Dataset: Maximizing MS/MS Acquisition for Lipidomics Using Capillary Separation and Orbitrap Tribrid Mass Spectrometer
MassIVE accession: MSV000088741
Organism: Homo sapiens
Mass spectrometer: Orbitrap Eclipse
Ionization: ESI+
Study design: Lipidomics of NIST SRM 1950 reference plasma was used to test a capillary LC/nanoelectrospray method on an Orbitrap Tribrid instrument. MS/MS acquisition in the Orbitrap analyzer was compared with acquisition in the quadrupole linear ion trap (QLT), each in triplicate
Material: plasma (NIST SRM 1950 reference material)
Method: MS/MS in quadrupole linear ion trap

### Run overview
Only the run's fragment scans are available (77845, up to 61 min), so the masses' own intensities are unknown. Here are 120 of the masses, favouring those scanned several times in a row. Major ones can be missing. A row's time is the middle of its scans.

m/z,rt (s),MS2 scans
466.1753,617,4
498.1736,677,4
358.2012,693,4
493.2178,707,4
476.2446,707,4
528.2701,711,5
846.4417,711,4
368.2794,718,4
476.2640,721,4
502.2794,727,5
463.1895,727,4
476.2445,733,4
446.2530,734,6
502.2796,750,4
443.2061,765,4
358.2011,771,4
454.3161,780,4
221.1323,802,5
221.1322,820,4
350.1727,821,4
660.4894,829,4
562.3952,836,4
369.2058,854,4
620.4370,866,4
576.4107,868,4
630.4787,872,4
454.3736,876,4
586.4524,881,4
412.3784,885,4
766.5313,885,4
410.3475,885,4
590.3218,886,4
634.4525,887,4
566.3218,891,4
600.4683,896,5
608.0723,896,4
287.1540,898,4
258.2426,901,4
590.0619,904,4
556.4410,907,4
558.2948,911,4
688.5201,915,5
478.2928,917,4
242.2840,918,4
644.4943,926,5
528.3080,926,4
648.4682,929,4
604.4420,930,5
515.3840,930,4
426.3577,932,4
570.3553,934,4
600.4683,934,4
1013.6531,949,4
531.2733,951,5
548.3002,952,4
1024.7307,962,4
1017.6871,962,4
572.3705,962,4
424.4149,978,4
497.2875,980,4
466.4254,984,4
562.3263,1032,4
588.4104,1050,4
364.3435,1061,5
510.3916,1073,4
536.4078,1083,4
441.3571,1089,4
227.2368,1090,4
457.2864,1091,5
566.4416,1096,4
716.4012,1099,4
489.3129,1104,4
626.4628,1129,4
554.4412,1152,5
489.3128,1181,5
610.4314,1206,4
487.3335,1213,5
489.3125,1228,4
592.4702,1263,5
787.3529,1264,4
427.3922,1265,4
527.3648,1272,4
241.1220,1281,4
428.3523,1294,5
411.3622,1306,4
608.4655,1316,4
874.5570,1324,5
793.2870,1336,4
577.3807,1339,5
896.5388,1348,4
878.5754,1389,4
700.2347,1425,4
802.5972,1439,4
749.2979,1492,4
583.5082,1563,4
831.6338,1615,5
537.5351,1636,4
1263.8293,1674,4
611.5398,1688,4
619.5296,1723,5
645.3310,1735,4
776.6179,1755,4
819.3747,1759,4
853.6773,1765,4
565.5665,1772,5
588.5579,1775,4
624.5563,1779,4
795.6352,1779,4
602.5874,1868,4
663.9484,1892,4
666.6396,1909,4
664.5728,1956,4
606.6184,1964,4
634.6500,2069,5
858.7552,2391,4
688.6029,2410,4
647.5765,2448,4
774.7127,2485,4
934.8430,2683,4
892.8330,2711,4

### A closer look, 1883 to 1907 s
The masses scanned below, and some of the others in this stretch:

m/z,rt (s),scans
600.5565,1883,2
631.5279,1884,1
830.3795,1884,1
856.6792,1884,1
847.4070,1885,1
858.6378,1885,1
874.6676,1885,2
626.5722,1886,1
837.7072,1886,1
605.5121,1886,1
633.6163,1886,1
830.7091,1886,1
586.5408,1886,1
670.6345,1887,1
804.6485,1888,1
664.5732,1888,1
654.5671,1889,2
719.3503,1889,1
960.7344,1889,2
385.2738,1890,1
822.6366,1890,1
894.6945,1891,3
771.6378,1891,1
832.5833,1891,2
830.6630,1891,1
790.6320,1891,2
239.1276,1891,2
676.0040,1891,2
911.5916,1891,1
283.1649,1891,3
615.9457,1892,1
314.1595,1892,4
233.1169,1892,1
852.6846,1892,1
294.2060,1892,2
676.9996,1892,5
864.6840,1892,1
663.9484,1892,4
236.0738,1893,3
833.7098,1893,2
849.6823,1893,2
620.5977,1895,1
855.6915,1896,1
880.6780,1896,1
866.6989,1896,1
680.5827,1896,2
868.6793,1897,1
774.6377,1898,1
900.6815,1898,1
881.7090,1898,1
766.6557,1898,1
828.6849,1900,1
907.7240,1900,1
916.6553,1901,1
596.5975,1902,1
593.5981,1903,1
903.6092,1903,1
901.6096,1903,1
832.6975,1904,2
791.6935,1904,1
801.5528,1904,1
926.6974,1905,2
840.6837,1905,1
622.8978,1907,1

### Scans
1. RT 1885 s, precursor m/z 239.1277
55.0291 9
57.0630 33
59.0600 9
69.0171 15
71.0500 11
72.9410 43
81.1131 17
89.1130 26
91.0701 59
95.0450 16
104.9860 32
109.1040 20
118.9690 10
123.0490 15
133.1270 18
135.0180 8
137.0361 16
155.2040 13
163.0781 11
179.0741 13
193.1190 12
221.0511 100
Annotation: Unknown.

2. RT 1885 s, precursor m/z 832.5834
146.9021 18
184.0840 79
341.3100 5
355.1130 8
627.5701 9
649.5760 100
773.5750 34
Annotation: Tentative composition C46H84NNaO8P+. Another ion of the same compound would help confirm this.

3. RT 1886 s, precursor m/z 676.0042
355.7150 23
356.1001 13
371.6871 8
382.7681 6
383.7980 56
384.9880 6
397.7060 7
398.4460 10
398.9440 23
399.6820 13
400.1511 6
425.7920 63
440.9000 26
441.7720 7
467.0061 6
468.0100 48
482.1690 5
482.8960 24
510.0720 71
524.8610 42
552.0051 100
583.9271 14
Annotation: Likely inorganic or metal-containing ion.

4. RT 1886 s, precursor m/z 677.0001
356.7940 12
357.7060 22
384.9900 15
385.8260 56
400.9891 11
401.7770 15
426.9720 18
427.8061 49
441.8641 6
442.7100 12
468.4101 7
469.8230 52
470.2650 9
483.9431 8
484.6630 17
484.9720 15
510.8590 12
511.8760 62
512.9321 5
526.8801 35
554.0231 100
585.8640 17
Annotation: Likely inorganic or metal-containing ion.

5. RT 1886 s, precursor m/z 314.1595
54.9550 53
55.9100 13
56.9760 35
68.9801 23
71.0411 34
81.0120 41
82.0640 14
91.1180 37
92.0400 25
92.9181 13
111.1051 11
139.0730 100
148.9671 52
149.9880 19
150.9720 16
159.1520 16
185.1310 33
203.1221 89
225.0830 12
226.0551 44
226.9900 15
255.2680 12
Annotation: Tentative composition C15H24NO6+. A better scan would help confirm this. Much of the strong signal is not assigned to this ion.

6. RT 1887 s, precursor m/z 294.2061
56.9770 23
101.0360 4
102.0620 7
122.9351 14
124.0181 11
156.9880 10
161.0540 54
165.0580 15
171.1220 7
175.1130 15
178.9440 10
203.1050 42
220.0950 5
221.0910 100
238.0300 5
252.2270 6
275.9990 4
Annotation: Tentative composition C17H28NO3+. Another ion of the same compound would help confirm this. Much of the strong signal is not assigned to this ion.

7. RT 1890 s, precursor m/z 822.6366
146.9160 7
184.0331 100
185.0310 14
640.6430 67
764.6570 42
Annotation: Composition C48H89NO7P+; not identified further. A better scan would help confirm this.

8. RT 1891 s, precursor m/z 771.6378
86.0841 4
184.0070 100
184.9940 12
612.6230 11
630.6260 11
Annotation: Tentatively the lipid PE-Cer 42:2;O2 (C44H87N2O6P, [M+H]+).

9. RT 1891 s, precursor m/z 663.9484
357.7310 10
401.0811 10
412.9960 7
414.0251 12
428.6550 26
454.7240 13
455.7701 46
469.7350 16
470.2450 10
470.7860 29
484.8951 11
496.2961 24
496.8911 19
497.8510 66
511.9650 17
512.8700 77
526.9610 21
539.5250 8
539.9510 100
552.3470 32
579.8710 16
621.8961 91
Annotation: Likely inorganic or metal-containing ion.

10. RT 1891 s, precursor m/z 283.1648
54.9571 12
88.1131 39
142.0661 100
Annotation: Tentative composition C14H23N2O4+. A better scan would help confirm this.

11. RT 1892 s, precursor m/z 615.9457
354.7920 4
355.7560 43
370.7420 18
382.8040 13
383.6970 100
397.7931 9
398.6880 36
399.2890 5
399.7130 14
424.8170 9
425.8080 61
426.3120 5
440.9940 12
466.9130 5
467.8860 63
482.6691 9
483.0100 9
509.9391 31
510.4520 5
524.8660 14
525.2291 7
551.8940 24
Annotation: Likely inorganic or metal-containing ion.

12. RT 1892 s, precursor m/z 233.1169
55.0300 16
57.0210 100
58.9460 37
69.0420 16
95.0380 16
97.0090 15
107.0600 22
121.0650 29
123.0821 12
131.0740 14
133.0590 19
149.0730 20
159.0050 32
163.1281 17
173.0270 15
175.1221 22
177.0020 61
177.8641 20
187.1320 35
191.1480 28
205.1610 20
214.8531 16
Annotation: Unknown.

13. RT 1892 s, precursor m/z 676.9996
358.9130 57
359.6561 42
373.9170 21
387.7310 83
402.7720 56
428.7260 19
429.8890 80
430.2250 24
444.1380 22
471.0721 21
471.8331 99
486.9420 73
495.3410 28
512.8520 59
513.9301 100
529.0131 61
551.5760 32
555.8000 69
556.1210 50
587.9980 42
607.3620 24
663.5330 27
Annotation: Likely inorganic or metal-containing ion. A better scan would help confirm this.

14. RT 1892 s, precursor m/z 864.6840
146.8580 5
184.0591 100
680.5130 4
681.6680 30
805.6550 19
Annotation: Tentative composition C49H96NNaO7P+. Another ion of the same compound would help confirm this.
Annotated peaks: 184.0591: C8H10NO4+

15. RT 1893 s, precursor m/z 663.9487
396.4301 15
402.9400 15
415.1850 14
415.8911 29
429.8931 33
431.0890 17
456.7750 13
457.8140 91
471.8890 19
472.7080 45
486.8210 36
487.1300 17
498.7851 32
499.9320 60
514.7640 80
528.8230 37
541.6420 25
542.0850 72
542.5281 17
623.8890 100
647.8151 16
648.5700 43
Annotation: Likely inorganic or metal-containing ion.

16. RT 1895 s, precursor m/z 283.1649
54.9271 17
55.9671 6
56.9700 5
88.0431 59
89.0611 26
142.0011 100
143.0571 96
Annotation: Tentative composition C14H23N2O4+. A better scan would help confirm this.
Annotated peaks: 142.0011: C4H2N2O4+•
Ranked candidates for C7H11NO2 [2M+H]+: 1-morpholin-4-ylprop-2-en-1-one, C=CC(=O)N1CCOCC1: 0.24; not listed: 0.76

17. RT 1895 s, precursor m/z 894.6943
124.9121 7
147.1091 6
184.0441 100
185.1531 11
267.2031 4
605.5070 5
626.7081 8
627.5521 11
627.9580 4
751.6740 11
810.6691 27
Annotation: Tentative composition C52H97NO8P+.

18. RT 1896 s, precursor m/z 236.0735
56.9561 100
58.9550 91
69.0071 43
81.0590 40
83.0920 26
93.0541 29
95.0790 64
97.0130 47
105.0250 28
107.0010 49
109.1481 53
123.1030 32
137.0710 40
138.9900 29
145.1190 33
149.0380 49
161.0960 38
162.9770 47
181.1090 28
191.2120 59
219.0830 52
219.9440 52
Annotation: Unknown.

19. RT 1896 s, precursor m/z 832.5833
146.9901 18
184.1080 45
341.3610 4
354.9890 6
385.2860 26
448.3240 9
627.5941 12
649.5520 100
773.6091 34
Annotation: Tentatively the lipid PC 38:4 (C46H84NO8P, [M+Na]+). Another ion of the same compound would help confirm this.

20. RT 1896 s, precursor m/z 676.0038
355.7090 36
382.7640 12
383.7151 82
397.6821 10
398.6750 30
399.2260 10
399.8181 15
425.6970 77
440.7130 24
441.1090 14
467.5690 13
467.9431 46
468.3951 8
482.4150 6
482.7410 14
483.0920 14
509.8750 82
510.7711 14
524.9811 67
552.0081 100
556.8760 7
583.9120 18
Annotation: Likely inorganic or metal-containing ion.

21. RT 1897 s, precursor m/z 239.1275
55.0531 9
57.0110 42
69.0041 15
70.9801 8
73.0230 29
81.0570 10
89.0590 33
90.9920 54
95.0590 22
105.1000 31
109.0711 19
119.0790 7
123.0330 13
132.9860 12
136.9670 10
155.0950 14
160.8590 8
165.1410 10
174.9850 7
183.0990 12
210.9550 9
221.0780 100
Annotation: Unknown.

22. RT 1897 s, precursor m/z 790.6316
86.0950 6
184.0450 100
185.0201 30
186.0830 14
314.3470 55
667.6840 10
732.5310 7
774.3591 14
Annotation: Composition C44H89NO8P+; not identified further.

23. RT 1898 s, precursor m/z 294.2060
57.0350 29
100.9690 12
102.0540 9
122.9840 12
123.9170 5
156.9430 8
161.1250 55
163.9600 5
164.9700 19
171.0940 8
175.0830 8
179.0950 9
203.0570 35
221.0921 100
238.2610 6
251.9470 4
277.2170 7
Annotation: Tentative composition C17H28NO3+. Much of the strong signal is not assigned to this ion.

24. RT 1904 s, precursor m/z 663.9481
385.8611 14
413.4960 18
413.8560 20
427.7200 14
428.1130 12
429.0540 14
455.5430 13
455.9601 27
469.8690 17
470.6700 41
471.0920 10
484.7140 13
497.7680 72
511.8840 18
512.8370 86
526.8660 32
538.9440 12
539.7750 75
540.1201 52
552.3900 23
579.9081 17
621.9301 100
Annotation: Likely inorganic or metal-containing ion.

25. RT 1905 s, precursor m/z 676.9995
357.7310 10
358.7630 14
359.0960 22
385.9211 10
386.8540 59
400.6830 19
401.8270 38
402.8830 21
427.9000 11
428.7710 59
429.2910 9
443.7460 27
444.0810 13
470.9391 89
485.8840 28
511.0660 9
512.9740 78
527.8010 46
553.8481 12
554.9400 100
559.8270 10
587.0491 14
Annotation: Likely inorganic or metal-containing ion.

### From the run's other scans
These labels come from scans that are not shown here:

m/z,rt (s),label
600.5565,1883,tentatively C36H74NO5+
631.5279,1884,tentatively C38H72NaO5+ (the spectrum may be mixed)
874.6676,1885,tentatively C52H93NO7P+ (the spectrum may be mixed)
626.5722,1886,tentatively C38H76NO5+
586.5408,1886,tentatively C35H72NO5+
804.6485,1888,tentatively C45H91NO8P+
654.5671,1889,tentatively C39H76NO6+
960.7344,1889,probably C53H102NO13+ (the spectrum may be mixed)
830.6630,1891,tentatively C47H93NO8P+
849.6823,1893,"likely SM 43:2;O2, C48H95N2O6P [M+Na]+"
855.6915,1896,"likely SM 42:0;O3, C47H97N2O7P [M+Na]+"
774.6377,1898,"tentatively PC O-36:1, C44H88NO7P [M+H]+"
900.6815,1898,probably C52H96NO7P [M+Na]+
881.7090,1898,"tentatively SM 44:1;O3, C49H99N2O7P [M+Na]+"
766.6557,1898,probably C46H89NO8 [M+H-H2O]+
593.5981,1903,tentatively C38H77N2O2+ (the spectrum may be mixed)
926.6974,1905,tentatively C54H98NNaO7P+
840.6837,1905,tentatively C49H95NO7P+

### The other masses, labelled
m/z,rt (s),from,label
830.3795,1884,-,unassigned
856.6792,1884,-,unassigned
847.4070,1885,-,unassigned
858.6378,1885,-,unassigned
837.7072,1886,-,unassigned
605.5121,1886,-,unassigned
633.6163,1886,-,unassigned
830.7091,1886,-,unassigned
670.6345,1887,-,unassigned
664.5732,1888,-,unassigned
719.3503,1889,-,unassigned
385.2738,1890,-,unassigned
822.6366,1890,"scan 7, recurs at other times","probably C48H89NO7P+ (perhaps background, or a peak's tail)"
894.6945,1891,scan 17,tentatively C52H97NO8P+
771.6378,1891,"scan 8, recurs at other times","tentatively PE-Cer 42:2;O2, C44H87N2O6P [M+H]+ (perhaps background, or a peak's tail)"
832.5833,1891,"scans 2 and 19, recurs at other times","tentatively PC 38:4, C46H84NO8P [M+Na]+ (perhaps background, or a peak's tail)"
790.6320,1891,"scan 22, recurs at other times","probably C44H89NO8P+ (perhaps background, or a peak's tail)"
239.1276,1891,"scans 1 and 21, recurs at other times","unassigned (perhaps background, or a peak's tail)"
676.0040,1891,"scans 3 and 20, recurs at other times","probably an inorganic or metal-containing ion (perhaps background, or a peak's tail)"
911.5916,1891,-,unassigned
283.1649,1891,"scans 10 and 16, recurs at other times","tentatively C14H23N2O4+ (perhaps background, or a peak's tail)"
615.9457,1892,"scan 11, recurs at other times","probably an inorganic or metal-containing ion (perhaps background, or a peak's tail)"
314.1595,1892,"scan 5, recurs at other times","tentatively C15H24NO6+ (the spectrum may be mixed) (perhaps background, or a peak's tail)"
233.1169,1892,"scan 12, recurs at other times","unassigned (perhaps background, or a peak's tail)"
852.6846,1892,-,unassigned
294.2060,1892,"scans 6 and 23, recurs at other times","tentatively C17H28NO3+ (the spectrum may be mixed) (perhaps background, or a peak's tail)"
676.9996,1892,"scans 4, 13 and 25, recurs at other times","probably an inorganic or metal-containing ion (perhaps background, or a peak's tail)"
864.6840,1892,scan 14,tentatively C49H96NNaO7P+
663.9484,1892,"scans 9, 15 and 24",probably an inorganic or metal-containing ion
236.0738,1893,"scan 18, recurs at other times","unassigned (perhaps background, or a peak's tail)"
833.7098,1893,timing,probably [M+H]+ of the molecule that gives 855.6915 (likely SM 42:0;O3)
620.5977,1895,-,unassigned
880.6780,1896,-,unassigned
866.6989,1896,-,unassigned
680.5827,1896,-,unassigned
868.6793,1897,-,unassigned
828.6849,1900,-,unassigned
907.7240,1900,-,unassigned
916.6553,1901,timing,probably [M+K]+ of the molecule that gives 900.6815 (C52H96NO7P)
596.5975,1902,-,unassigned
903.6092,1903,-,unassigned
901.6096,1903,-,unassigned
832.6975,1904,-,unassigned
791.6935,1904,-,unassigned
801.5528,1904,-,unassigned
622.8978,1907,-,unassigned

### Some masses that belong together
- At 1896 s, 2 masses probably come from one molecule, likely SM 42:0;O3 (C47H97N2O7P): 855.6915 [M+Na]+ and 833.7098 [M+H]+.
- At 1898 s, 2 masses probably come from one molecule, C52H96NO7P: 900.6815 [M+Na]+ and 916.6553 [M+K]+.